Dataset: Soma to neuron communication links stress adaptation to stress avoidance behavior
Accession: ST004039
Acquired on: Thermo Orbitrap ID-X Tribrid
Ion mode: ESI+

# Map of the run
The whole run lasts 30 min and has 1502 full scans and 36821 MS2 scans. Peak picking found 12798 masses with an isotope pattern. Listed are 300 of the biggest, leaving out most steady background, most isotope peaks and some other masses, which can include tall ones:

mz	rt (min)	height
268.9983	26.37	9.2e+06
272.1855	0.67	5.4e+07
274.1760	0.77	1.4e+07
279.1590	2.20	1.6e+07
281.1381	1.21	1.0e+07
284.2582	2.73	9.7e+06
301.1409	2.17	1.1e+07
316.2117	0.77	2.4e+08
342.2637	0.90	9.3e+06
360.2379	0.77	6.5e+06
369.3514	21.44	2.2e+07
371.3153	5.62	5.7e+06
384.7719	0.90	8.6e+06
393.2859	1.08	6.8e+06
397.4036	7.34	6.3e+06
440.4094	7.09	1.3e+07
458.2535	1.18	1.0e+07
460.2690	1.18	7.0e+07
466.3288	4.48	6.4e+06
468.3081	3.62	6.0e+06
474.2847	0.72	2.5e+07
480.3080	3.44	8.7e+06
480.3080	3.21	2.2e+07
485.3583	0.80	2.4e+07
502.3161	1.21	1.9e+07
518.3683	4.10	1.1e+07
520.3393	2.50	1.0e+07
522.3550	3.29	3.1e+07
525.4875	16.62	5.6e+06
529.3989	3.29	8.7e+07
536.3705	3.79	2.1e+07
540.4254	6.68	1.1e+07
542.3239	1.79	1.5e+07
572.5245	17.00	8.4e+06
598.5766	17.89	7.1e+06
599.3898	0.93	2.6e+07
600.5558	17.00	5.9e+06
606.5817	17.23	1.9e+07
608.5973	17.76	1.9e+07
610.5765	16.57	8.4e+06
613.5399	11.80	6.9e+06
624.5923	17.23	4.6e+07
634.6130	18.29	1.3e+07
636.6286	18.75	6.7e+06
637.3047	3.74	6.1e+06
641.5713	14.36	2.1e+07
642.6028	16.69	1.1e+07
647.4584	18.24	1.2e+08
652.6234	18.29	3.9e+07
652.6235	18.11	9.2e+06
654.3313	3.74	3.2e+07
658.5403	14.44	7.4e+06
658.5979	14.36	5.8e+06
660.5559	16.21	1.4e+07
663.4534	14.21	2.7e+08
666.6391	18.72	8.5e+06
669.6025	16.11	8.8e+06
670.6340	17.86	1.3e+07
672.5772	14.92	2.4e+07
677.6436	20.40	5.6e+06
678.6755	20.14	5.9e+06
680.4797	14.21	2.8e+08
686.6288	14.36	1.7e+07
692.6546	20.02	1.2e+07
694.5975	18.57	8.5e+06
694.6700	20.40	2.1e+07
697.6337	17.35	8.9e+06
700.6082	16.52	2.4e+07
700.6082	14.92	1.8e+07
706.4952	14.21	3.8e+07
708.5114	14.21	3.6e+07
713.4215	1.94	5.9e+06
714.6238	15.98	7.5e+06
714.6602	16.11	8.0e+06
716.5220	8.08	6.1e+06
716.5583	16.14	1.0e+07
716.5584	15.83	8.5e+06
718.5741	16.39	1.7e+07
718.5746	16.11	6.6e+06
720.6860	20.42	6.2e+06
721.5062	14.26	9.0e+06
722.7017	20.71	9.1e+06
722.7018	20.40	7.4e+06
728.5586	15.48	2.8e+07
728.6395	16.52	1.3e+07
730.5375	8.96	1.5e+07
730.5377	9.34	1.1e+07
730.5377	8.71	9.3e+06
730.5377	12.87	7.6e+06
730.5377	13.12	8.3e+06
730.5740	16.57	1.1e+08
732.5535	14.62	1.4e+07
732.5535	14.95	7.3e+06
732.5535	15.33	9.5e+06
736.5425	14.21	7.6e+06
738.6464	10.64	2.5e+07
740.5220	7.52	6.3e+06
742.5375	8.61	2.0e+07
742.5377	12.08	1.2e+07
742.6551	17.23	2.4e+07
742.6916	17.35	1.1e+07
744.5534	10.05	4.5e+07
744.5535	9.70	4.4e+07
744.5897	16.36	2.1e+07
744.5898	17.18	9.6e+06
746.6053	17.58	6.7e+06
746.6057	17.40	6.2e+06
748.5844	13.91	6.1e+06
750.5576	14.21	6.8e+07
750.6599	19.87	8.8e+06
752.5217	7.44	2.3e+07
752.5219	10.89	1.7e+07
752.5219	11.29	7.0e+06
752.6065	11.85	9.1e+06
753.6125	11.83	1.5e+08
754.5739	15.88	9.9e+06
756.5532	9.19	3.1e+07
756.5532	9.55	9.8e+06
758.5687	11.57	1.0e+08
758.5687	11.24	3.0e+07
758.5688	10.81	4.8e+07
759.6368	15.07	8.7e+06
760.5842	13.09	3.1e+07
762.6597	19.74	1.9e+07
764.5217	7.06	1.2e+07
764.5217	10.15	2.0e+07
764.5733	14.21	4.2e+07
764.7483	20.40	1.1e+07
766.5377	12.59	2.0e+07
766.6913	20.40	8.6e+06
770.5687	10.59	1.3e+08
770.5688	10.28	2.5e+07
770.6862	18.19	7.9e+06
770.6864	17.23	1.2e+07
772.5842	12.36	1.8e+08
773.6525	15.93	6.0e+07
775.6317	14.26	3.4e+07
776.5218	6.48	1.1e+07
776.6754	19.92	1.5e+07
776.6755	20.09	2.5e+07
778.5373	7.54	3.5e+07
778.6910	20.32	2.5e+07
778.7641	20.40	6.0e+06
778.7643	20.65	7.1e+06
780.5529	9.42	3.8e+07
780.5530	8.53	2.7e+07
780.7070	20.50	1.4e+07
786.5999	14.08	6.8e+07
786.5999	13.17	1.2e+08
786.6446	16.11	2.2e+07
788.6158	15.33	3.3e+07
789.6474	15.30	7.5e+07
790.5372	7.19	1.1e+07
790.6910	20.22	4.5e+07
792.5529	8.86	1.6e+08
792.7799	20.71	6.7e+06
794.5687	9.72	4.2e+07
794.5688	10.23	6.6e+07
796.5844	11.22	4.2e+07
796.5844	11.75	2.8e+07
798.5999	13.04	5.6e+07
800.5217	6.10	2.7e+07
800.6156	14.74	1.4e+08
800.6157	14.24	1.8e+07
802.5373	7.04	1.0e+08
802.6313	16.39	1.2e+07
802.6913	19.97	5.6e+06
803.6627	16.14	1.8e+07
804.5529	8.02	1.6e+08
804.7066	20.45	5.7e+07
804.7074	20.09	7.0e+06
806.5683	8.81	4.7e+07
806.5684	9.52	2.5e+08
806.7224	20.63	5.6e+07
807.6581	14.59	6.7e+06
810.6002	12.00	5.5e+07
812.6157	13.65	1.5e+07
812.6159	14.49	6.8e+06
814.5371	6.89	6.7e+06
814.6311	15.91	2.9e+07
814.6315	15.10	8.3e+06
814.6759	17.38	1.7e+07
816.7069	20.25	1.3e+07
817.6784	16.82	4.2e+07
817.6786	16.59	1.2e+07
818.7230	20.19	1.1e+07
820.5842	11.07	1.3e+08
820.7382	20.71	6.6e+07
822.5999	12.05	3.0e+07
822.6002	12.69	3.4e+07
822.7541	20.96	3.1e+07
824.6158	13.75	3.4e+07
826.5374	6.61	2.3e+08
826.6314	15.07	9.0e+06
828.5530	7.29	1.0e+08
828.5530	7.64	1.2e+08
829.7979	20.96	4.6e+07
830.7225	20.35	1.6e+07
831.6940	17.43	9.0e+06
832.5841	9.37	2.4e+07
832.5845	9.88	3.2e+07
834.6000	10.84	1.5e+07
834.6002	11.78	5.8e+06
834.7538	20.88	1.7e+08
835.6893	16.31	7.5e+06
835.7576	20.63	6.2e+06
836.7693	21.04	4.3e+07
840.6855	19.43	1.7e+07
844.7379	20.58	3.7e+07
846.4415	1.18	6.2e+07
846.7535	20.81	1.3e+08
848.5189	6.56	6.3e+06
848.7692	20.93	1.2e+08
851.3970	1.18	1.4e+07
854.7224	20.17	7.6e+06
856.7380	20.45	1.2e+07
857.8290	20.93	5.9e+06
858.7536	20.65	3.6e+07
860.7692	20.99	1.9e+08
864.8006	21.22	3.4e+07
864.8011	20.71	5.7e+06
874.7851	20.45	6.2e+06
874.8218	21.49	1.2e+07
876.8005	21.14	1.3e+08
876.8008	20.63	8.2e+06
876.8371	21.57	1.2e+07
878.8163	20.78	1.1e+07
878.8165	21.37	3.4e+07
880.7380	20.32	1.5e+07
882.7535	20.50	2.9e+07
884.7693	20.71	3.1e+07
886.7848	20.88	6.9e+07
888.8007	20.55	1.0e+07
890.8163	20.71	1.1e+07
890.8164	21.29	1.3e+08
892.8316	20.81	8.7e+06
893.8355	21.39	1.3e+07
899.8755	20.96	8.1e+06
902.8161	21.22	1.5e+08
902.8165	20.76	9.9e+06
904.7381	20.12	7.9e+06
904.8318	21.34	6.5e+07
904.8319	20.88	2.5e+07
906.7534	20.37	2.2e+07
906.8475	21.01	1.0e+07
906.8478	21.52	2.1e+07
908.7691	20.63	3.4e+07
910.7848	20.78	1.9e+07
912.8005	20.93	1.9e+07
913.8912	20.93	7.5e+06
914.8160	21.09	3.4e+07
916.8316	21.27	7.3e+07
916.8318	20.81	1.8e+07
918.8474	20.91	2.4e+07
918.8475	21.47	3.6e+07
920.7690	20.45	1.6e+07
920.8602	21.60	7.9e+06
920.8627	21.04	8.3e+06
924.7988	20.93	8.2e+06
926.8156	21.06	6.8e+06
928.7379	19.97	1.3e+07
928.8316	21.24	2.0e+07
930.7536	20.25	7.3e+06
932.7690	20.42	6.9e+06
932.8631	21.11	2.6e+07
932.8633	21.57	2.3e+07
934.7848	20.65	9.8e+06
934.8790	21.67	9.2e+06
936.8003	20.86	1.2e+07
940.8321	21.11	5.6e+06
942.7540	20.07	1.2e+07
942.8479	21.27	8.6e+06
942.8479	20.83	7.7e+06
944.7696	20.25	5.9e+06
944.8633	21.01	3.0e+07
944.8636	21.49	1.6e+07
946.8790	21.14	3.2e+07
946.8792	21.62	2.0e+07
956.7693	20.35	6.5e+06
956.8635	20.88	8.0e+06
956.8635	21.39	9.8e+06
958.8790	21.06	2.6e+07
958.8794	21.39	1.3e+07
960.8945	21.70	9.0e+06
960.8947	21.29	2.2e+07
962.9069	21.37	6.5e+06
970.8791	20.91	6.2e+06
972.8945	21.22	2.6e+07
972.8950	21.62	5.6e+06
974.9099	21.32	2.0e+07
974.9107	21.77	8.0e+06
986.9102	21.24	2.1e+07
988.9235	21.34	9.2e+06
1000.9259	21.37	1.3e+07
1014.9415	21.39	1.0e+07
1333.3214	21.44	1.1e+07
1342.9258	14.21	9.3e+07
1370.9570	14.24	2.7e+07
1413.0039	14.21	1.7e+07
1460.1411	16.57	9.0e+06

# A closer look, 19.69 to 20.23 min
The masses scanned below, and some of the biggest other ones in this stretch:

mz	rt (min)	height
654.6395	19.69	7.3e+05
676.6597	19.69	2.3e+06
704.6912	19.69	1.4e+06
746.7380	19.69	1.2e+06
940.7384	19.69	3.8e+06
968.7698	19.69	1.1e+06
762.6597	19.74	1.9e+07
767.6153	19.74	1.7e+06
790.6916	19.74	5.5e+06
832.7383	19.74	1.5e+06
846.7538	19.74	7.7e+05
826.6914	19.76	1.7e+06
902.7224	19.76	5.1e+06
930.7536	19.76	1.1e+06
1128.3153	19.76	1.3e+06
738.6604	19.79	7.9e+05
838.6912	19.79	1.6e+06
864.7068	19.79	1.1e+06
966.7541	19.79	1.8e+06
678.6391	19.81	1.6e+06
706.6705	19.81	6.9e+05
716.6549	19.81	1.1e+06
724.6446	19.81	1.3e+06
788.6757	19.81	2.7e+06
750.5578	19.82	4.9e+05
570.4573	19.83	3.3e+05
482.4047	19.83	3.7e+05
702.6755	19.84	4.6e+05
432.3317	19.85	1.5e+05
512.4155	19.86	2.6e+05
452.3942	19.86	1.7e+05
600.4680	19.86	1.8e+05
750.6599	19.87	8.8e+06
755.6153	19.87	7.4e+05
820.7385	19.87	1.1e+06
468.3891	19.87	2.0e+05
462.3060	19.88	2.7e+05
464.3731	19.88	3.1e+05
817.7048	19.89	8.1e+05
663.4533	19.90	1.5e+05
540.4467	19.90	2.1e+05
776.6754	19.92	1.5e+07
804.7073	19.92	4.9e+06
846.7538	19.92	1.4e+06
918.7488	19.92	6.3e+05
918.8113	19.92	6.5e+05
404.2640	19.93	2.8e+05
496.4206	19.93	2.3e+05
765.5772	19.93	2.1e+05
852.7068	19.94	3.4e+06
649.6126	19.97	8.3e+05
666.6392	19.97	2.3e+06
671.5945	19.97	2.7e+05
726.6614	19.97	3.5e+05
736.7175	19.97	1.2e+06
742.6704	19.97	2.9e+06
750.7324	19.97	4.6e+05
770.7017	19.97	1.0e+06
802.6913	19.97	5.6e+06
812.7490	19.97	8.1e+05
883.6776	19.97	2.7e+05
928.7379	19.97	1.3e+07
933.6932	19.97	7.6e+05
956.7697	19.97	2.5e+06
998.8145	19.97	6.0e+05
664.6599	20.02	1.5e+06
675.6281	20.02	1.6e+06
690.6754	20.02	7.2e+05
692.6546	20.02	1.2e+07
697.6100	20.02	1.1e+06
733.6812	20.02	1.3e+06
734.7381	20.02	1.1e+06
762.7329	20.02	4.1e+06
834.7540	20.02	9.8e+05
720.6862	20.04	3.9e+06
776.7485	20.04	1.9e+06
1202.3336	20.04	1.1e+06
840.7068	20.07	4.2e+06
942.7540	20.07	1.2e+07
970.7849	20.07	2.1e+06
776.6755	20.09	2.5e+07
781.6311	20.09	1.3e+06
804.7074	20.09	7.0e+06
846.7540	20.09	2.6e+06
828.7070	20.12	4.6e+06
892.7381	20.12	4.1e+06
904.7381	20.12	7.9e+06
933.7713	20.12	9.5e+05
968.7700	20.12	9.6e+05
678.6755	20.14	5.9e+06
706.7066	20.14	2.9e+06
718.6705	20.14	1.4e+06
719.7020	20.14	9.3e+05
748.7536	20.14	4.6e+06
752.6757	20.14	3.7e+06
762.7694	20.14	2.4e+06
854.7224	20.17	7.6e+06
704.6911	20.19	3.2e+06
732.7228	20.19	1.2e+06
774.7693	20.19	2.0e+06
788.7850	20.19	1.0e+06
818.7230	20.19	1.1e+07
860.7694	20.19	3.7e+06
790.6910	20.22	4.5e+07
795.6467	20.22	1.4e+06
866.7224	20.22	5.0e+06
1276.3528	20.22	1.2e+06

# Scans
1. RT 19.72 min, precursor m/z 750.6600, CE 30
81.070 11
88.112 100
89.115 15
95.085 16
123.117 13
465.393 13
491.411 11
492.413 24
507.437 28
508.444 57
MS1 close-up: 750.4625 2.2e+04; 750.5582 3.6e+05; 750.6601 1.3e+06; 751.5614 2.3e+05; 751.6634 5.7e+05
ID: Composition C46H88NO6+; not identified further. Class: Glycerolipids.
Annotated peaks: 81.070 = C6H9+ | 95.085 = C7H11+ | 123.117 = C9H15+ | 465.393 = C29H53O4+

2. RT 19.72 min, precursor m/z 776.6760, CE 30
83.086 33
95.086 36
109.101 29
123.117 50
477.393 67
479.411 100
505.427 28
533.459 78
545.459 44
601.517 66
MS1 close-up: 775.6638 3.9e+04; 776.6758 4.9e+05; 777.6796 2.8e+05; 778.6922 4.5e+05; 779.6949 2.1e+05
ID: Composition C48H90NO6+; not identified further. Class: Glycerolipids.
Annotated peaks: 83.086 = C6H11+ | 95.086 = C7H11+ | 109.101 = C8H13+ | 123.117 = C9H15+ | 477.393 = C30H53O4+ | 601.517 = C39H69O4+

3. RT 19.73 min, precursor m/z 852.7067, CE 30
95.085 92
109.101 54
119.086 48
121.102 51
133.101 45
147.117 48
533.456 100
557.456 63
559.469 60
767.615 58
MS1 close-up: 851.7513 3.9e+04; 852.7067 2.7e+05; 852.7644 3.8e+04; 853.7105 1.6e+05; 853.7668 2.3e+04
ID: Best ion formula, uncertain: C54H94NO6+.
Annotated peaks: 95.085 = C7H11+ | 109.101 = C8H13+ | 119.086 = C9H11+ | 121.102 = C9H13+ | 133.101 = C10H13+ | 147.117 = C11H15+ | 533.456 = C34H61O4+ | 557.456 = C36H61O4+ | 559.469 = C36H63O4+ | 767.615 = C49H83O6+ loss of C5H11N

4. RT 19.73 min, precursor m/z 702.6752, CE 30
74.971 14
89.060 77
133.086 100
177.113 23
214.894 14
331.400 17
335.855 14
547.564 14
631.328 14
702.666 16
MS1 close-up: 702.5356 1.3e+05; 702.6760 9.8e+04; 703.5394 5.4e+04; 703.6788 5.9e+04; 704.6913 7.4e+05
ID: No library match. No confident formula. Fragments with one fitting formula: 133.086 C6H13O3+, 89.060 C4H9O2+. Often a marker: 133.086 (polyethylene glycol unit), 89.060 (polyethylene glycol unit); isomers are possible. The spectrum may be mixed.

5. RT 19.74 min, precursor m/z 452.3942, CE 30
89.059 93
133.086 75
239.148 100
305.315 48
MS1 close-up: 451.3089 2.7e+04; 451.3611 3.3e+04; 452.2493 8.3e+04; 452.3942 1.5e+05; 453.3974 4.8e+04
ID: Likely formula C24H50O6 ([M+NH4]+, ion C24H54NO6+).
Chance of each structure for C24H50O6 [M+NH4]+: CCCCCCCCCCCCCCOCCOCCOCCOCCOCCO 0.28 | not listed 0.72
Annotated peaks: 239.148 = C10H23O6+

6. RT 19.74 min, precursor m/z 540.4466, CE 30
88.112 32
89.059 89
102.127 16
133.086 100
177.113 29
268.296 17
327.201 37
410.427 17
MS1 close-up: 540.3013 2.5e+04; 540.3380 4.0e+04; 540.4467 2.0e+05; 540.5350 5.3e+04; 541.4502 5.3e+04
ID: Composition C28H62NO8+; not identified further. Class: Organooxygen compounds.
Annotated peaks: 327.201 = C14H31O8+

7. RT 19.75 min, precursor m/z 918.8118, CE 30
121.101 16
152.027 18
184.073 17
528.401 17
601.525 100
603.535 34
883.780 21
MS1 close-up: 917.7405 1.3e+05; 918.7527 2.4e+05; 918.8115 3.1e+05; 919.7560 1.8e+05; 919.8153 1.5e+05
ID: Best ion formula, uncertain: C57H108NO7+. This scan alone may not settle the call.
Annotated peaks: 121.101 = C9H13+ | 603.535 = C39H71O4+

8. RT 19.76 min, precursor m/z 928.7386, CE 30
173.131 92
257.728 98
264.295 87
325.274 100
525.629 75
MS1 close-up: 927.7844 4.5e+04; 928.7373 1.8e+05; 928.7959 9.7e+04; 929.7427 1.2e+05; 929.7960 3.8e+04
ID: Best ion formula, uncertain: C60H98NO6+.

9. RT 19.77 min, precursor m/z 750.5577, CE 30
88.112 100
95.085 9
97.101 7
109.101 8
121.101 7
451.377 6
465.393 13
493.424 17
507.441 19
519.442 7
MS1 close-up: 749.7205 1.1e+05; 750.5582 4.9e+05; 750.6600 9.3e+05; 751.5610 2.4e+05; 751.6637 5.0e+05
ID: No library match. No confident formula. Fragments with one fitting formula: 121.101 C9H13+, 109.101 C8H13+, 97.101 C7H13+, 95.085 C7H11+, 88.112 C5H14N+. The spectrum may be mixed.

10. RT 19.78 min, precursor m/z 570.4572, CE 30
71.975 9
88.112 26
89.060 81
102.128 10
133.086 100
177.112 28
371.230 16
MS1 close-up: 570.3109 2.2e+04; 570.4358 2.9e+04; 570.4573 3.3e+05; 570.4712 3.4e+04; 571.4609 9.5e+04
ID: Composition C29H64NO9+; not identified further. Class: Organooxygen compounds.
Annotated peaks: 89.060 = C4H9O2+ | 133.086 = C6H13O3+ | 177.112 = C8H17O4+

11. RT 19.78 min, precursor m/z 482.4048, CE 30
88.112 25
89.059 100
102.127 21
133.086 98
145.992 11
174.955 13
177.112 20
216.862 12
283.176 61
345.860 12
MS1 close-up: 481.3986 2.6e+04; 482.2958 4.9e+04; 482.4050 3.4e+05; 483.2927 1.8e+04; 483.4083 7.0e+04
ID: Composition C25H56NO7+; not identified further. Class: Organooxygen compounds.

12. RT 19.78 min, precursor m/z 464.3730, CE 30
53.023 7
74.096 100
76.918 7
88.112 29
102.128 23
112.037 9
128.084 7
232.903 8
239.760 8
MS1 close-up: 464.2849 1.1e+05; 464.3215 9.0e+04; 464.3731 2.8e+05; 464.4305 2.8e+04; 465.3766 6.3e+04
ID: Composition C28H50NO4+; not identified further.
Annotated peaks: 74.096 = C4H12N+ | 88.112 = C5H14N+ | 102.128 = C6H16N+

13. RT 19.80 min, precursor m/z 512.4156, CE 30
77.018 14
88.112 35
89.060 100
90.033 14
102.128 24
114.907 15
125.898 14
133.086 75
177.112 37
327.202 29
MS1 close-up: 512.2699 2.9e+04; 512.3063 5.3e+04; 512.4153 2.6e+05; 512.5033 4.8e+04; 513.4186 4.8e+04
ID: Composition C26H58NO8+; not identified further. Class: Organooxygen compounds.
Annotated peaks: 89.060 = C4H9O2+ | 133.086 = C6H13O3+ | 177.112 = C8H17O4+ | 327.202 = C14H31O8+

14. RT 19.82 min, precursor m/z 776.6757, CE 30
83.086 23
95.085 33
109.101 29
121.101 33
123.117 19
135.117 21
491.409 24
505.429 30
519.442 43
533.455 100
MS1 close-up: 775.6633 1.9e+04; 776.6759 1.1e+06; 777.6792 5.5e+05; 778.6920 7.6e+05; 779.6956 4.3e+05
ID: Lipid: TG 45:3 (C48H86O6, [M+NH4]+). Sum composition; the individual chains are not resolved.
Annotated peaks: 83.086 = C6H11+ | 95.085 = C7H11+ | 109.101 = C8H13+ | 121.101 = C9H13+ | 123.117 = C9H15+ | 135.117 = C10H15+ | 491.409 = C31H55O4+ | 533.455 = C34H61O4+

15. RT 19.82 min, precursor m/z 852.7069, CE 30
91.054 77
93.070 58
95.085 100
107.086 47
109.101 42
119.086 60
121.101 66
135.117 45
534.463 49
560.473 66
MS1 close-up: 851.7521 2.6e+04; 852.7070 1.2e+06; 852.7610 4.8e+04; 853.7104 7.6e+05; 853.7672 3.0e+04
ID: Composition C54H94NO6+; not identified further. Class: Glycerolipids.
Annotated peaks: 91.054 = C7H7+ | 93.070 = C7H9+ | 95.085 = C7H11+ | 107.086 = C8H11+ | 109.101 = C8H13+ | 119.086 = C9H11+ | 121.101 = C9H13+ | 135.117 = C10H15+ | 534.463 = C34H62O4+•

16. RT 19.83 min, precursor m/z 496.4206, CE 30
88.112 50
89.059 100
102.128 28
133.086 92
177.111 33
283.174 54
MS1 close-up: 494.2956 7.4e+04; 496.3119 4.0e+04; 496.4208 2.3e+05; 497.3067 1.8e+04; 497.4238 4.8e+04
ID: Composition C26H58NO7+; not identified further.
Annotated peaks: 283.174 = C12H27O7+

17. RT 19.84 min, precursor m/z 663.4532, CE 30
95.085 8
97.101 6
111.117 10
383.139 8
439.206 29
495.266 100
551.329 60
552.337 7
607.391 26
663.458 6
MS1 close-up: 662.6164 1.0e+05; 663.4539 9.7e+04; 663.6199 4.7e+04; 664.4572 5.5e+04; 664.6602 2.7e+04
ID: [M+H]+, C42H63O4P, CC(C)(C)c1ccc(OP(=O)(Oc2ccc(C(C)(C)C)cc2C(C)(C)C)Oc2ccc(C(C)(C)C)cc2C(C)(C)C)c(C(C)(C)C)c1, Tris(2,4-di-tert-butylphenyl)phosphate [level 2]. Compound class: Organic phosphoric acids and derivatives.
Annotated peaks: 383.139 = C22H24O4P+ | 495.266 = C30H40O4P+ | 607.391 = C38H56O4P+ loss of C4H8 | 663.458 = precursor

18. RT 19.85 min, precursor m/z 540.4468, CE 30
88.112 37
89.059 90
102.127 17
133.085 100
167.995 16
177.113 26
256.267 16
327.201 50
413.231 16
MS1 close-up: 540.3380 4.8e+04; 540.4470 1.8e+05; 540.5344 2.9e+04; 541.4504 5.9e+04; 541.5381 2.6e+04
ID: Composition C28H62NO8+; not identified further. Class: Organooxygen compounds.
Annotated peaks: 327.201 = C14H31O8+

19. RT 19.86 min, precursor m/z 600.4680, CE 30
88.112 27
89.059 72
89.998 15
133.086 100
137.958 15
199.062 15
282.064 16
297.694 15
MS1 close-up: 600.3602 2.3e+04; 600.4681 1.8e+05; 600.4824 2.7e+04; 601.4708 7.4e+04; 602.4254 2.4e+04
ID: Composition C30H66NO10+; not identified further. Class: Organooxygen compounds.
Annotated peaks: 89.059 = C4H9O2+ | 133.086 = C6H13O3+

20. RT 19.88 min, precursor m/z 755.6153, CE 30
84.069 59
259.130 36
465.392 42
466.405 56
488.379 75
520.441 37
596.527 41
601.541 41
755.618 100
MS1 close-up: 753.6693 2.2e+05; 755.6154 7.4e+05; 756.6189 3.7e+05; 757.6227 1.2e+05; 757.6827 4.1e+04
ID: Composition C46H84NaO6+; not identified further. This scan alone may not settle the call.

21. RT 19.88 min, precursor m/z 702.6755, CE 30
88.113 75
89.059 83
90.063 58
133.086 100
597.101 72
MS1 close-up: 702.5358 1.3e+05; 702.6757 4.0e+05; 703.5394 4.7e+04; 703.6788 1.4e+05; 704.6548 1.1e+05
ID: A weak lead: Cer 44:0;O2, C44H89NO3, [M+Na]+. This ion alone may not settle the call.
Annotated peaks: 88.113 = C5H14N+

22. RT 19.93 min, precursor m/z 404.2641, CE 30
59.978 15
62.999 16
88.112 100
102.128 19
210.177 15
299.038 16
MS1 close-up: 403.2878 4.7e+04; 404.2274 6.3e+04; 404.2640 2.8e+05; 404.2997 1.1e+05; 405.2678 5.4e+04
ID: Best ion formula, uncertain: C20H38NO7+. This ion alone may not settle the call.
Annotated peaks: 88.112 = C5H14N+ | 102.128 = C6H16N+

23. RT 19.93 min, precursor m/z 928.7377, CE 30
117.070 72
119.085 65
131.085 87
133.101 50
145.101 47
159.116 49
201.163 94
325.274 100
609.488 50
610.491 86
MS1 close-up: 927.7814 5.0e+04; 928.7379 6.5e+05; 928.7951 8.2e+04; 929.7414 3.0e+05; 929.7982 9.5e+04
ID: Composition C60H98NO6+; not identified further. Class: Glycerolipids.
Annotated peaks: 117.070 = C9H9+ | 119.085 = C9H11+ | 131.085 = C10H11+ | 133.101 = C10H13+ | 145.101 = C11H13+ | 159.116 = C12H15+ | 201.163 = C15H21+ | 609.488 = C43H63NO+•

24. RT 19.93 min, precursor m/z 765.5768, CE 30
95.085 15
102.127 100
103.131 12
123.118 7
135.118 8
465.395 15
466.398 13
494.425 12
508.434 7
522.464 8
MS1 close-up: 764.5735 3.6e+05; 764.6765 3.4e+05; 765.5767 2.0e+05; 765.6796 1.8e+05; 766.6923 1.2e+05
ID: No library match. No confident formula. Fragments with one fitting formula: 102.127 C6H16N+, 95.085 C7H11+.

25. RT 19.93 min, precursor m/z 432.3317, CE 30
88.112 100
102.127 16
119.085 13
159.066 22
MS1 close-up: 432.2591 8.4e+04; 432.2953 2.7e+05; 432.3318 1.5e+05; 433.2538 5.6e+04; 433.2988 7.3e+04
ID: Best ion formula, uncertain: C23H46NO6+. The call may need more than this one scan. The spectrum may be mixed.
Annotated peaks: 119.085 = C9H11+ | 159.066 = C7H11O4+

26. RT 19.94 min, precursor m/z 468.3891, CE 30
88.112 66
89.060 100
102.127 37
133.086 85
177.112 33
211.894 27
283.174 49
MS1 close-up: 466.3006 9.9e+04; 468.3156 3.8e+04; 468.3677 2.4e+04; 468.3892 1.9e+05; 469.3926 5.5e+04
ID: Best ion formula, uncertain: C24H54NO7+. Class: Organooxygen compounds.
Annotated peaks: 283.174 = C12H27O7+

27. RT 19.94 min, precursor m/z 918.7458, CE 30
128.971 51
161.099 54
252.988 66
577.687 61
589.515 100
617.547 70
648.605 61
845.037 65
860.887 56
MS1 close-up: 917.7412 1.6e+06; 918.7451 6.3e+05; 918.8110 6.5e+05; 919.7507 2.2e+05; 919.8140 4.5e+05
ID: Best ion formula, uncertain: C48H104NO14+. This ion alone may not settle the call. Much of the strong signal is not assigned to this ion. The spectrum may be mixed.

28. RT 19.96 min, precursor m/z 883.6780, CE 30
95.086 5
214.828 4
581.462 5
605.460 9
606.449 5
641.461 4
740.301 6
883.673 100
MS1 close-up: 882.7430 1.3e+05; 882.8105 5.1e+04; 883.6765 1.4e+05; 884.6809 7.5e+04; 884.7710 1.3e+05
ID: Best ion formula, uncertain: C53H96KO7+. This ion alone may not settle the call.

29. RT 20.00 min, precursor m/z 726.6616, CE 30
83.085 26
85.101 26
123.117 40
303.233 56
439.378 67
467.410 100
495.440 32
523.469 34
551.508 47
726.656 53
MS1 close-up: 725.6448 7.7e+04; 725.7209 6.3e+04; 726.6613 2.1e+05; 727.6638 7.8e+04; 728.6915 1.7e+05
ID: triacylglycerol; TG 41:0; C44H84O6; [M+NH4]+. Sum composition; the individual chains are not resolved.
Annotated peaks: 83.085 = C6H11+ | 85.101 = C6H13+ | 123.117 = C9H15+ | 439.378 = C27H51O4+ | 495.440 = C31H59O4+ | 726.656 = precursor

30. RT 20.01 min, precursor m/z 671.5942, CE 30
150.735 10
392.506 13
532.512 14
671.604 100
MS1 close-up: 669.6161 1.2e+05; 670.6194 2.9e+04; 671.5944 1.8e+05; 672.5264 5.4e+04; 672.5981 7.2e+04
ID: Best ion formula, uncertain: C42H80NaO4+. This ion alone may not settle the call.

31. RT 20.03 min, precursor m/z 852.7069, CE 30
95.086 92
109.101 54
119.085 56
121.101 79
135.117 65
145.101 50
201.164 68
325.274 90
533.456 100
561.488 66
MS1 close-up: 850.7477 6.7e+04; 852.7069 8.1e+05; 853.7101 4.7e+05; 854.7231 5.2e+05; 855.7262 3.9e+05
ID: Composition C54H94NO6+; not identified further. Class: Glycerolipids.
Annotated peaks: 95.086 = C7H11+ | 109.101 = C8H13+ | 119.085 = C9H11+ | 121.101 = C9H13+ | 135.117 = C10H15+ | 145.101 = C11H13+ | 201.164 = C15H21+ | 325.274 = C20H37O3+ | 533.456 = C34H61O4+ | 561.488 = C39H63NO+•

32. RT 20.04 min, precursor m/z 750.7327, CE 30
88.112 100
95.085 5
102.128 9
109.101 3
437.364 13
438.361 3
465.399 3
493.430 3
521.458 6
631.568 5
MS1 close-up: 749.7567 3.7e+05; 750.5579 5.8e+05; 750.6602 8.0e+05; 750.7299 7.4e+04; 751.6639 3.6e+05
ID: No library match. Formula candidates: C48H96NO4+, score 0.55. If C48H96NO4+: fragments: 102.128 C6H16N+, 95.085 C7H11+, 88.112 C5H14N+. The spectrum may be mixed.

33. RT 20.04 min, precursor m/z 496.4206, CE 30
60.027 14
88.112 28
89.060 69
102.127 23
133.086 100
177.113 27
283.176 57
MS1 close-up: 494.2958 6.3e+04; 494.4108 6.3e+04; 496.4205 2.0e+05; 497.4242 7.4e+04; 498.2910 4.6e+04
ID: Composition C26H58NO7+; not identified further.

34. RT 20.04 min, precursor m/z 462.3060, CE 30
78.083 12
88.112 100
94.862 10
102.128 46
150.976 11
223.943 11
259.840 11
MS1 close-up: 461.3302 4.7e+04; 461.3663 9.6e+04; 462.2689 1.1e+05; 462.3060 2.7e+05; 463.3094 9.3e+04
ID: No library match. Formula candidates: C23H44NO8+, score 0.39. Fragments with one fitting formula: 102.128 C6H16N+, 88.112 C5H14N+.

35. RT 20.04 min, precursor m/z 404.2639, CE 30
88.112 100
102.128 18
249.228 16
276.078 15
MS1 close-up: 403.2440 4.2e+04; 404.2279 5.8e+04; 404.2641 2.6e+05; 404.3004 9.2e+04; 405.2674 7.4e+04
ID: Best ion formula, uncertain: C20H38NO7+. This scan alone may not settle the call.
Annotated peaks: 88.112 = C5H14N+ | 102.128 = C6H16N+

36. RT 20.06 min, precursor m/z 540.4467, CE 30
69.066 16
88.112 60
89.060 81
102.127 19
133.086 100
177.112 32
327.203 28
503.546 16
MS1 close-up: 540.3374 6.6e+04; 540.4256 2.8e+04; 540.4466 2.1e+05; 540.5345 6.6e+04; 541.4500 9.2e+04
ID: Composition C28H62NO8+; not identified further. Class: Organooxygen compounds.

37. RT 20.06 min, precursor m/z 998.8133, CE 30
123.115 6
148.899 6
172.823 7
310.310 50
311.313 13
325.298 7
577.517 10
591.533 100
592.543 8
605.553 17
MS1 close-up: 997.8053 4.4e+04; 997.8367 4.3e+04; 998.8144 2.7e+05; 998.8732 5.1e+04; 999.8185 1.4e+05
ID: Likely formula C58H112NO9P ([M+H]+, ion C58H113NO9P+). Class: Glycerophospholipids.
Chance of each structure for C58H112NO9P [M+H]+: CCCCCCCCC=CCCCCCCCC(=O)OC(COC(=O)CCCCCCCCCCCCCCCC)COP(=O)(O)OCCNC(=O)CCCCCCCCCCCCCCCCC 0.11 | CCCCCCCCC=CCCCCCCCC(=O)OCC(COP(=O)(O)OCCNC(=O)CCCCCCCCCCCCCCCCC)OC(=O)CCCCCCCCCCCCCCCC 0.08 | not listed 0.81
Annotated peaks: 310.310 = C20H40NO+ | 577.517 = C37H69O4+ | 591.533 = C38H71O4+ | 592.543 = C34H75NO4P+

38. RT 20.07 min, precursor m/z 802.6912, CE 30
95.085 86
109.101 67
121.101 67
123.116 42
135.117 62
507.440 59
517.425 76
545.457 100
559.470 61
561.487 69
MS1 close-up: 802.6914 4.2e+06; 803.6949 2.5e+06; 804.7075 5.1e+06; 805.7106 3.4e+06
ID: triacylglycerol; TG 47:4; C50H88O6; [M+NH4]+.
Annotated peaks: 95.085 = C7H11+ | 109.101 = C8H13+ | 121.101 = C9H13+ | 123.116 = C9H15+ | 135.117 = C10H15+ | 507.440 = C32H59O4+ | 517.425 = C33H57O4+ | 545.457 = C35H61O4+ | 559.470 = C36H63O4+ | 561.487 = C36H65O4+

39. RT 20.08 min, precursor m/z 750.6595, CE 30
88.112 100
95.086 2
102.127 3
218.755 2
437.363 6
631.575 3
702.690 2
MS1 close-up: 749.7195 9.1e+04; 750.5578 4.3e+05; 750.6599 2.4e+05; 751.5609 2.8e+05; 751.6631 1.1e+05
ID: Best ion formula, uncertain: C46H88NO6+. The spectrum may be mixed.
Annotated peaks: 437.363 = C27H49O4+

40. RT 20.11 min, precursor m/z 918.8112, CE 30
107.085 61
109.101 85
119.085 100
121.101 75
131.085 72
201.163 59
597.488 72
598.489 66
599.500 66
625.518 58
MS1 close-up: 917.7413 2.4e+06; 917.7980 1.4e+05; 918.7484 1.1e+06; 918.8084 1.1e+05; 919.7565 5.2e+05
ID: Best ion formula, uncertain: C57H108NO7+. The spectrum may be mixed.
Annotated peaks: 107.085 = C8H11+ | 109.101 = C8H13+ | 119.085 = C9H11+ | 121.101 = C9H13+ | 131.085 = C10H11+ | 201.163 = C15H21+

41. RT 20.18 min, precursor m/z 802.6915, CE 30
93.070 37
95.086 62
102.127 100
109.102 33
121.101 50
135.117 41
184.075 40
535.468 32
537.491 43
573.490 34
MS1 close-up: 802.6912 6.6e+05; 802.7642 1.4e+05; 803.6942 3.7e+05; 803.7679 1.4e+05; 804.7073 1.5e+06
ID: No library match. No confident formula. Fragments with one fitting formula: 135.117 C10H15+, 102.127 C6H16N+, 95.086 C7H11+, 93.070 C7H9+.

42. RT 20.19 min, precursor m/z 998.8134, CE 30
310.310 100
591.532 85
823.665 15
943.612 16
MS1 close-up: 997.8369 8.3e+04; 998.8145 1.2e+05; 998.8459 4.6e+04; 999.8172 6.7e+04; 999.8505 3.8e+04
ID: Likely formula C58H112NO9P ([M+H]+, ion C58H113NO9P+).
Annotated peaks: 310.310 = C20H40NO+ | 591.532 = C38H71O4+

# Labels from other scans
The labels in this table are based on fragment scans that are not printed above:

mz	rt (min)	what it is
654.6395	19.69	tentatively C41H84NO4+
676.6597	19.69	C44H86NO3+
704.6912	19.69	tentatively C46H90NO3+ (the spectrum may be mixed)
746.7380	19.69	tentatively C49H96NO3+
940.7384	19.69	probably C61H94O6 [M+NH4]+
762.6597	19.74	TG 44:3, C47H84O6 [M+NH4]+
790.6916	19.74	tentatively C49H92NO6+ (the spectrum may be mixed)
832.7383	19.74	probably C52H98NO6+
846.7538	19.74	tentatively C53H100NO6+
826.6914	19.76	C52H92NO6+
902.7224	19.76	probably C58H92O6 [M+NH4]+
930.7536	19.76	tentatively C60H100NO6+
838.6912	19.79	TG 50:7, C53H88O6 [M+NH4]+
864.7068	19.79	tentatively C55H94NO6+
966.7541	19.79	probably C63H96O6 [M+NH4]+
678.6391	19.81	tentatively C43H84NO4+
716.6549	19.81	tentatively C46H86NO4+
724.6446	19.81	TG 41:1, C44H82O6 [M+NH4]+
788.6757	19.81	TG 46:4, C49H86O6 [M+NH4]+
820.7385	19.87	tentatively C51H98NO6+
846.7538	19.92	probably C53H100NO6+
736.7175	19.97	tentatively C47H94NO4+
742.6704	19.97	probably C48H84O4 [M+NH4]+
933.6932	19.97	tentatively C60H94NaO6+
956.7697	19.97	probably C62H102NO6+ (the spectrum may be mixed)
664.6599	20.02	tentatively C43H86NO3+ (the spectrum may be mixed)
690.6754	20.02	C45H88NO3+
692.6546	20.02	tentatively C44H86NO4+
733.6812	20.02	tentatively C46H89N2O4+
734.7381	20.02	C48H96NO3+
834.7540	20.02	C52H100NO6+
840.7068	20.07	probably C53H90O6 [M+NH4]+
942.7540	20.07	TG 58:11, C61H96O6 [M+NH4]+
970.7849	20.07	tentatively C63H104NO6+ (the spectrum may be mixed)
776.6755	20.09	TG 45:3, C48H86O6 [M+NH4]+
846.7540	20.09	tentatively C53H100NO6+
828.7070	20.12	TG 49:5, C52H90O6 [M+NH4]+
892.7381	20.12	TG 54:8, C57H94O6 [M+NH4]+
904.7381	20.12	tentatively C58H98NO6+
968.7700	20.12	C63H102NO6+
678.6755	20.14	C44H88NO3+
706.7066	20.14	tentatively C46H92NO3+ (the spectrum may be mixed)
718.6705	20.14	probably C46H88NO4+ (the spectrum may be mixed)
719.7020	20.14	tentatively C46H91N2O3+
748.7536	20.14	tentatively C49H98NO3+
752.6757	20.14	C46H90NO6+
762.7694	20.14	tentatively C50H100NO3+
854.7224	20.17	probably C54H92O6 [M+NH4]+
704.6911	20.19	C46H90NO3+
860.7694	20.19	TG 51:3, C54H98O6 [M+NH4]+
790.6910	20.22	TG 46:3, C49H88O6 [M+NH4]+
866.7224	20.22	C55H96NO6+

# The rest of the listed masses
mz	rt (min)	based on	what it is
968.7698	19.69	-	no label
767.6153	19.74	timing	probably [M+Na]+ of the molecule that gives 762.6597 (TG 44:3)
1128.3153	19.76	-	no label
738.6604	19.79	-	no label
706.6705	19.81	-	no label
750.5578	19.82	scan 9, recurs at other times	no label (perhaps background, or a peak's tail)
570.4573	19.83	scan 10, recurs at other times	C29H64NO9+ (perhaps background, or a peak's tail)
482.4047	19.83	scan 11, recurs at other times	C25H56NO7+ (perhaps background, or a peak's tail)
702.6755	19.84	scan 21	tentatively Cer 44:0;O2, C44H89NO3 [M+Na]+
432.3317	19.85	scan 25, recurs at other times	tentatively C23H46NO6+ (the spectrum may be mixed) (perhaps background, or a peak's tail)
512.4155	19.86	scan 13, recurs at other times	C26H58NO8+ (perhaps background, or a peak's tail)
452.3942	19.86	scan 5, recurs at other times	probably C24H50O6 [M+NH4]+ (perhaps background, or a peak's tail)
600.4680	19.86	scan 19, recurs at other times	C30H66NO10+ (perhaps background, or a peak's tail)
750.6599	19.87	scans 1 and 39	C46H88NO6+
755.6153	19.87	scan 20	probably C46H84NaO6+
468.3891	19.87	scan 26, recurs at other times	tentatively C24H54NO7+ (perhaps background, or a peak's tail)
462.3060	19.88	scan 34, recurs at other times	no label (perhaps background, or a peak's tail)
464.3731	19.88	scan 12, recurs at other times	C28H50NO4+ (perhaps background, or a peak's tail)
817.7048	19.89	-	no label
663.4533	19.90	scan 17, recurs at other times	putatively Tris(2,4-di-tert-butylphenyl)phosphate, C42H63O4P [M+H]+, usually a lab contaminant (perhaps background, or a peak's tail)
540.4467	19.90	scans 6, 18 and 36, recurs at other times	C28H62NO8+ (perhaps background, or a peak's tail)
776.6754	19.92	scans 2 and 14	TG 45:3, C48H86O6 [M+NH4]+
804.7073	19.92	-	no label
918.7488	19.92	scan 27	tentatively C48H104NO14+ (the spectrum may be mixed)
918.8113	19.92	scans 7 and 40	tentatively C57H108NO7+
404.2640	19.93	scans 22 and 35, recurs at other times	tentatively C20H38NO7+ (perhaps background, or a peak's tail)
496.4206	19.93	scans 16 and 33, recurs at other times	C26H58NO7+ (perhaps background, or a peak's tail)
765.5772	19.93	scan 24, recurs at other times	no label (perhaps background, or a peak's tail)
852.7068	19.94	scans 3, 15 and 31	tentatively C54H94NO6+
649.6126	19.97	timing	probably [M+H]+ of the molecule that gives 671.5945 (tentatively C42H80O4)
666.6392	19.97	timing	probably [M+NH4]+ of the molecule that gives 671.5945 (tentatively C42H80O4)
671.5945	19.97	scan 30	tentatively C42H80NaO4+, which with 649.6126 and 666.6392 fits [M+Na]+ of C42H80O4
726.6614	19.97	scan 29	TG 41:0, C44H84O6 [M+NH4]+
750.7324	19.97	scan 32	no label
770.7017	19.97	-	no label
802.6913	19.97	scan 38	TG 47:4, C50H88O6 [M+NH4]+
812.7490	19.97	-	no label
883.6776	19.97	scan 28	tentatively C53H96KO7+
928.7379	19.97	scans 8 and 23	tentatively C60H98NO6+
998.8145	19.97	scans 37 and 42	probably C58H112NO9P [M+H]+
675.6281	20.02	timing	probably [M+H]+ of the molecule that gives 692.6546 (tentatively C44H82O4)
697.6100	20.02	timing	probably [M+Na]+ of the molecule that gives 692.6546 (tentatively C44H82O4)
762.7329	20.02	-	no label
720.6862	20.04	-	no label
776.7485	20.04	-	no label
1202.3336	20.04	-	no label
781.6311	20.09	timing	probably [M+Na]+ of the molecule that gives 776.6755 (TG 45:3)
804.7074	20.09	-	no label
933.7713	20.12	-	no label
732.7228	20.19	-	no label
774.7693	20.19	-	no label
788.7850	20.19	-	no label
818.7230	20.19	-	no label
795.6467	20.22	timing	probably [M+Na]+ of the molecule that gives 790.6910 (TG 46:3)
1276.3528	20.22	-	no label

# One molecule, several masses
- At 19.74 min, 2 masses probably come from one molecule, TG 44:3 (C47H84O6): 762.6597 [M+NH4]+ and 767.6153 [M+Na]+.
- At 19.97 min, 3 masses probably come from one molecule, C42H80O4: 671.5945 [M+Na]+, 649.6126 [M+H]+ and 666.6392 [M+NH4]+.
- At 20.02 min, 3 masses probably come from one molecule, C44H82O4: 692.6546 [M+NH4]+, 675.6281 [M+H]+ and 697.6100 [M+Na]+.
- At 20.09 min, 2 masses probably come from one molecule, TG 45:3 (C48H86O6): 776.6755 [M+NH4]+ and 781.6311 [M+Na]+.
- At 20.22 min, 2 masses probably come from one molecule, TG 46:3 (C49H88O6): 790.6910 [M+NH4]+ and 795.6467 [M+Na]+.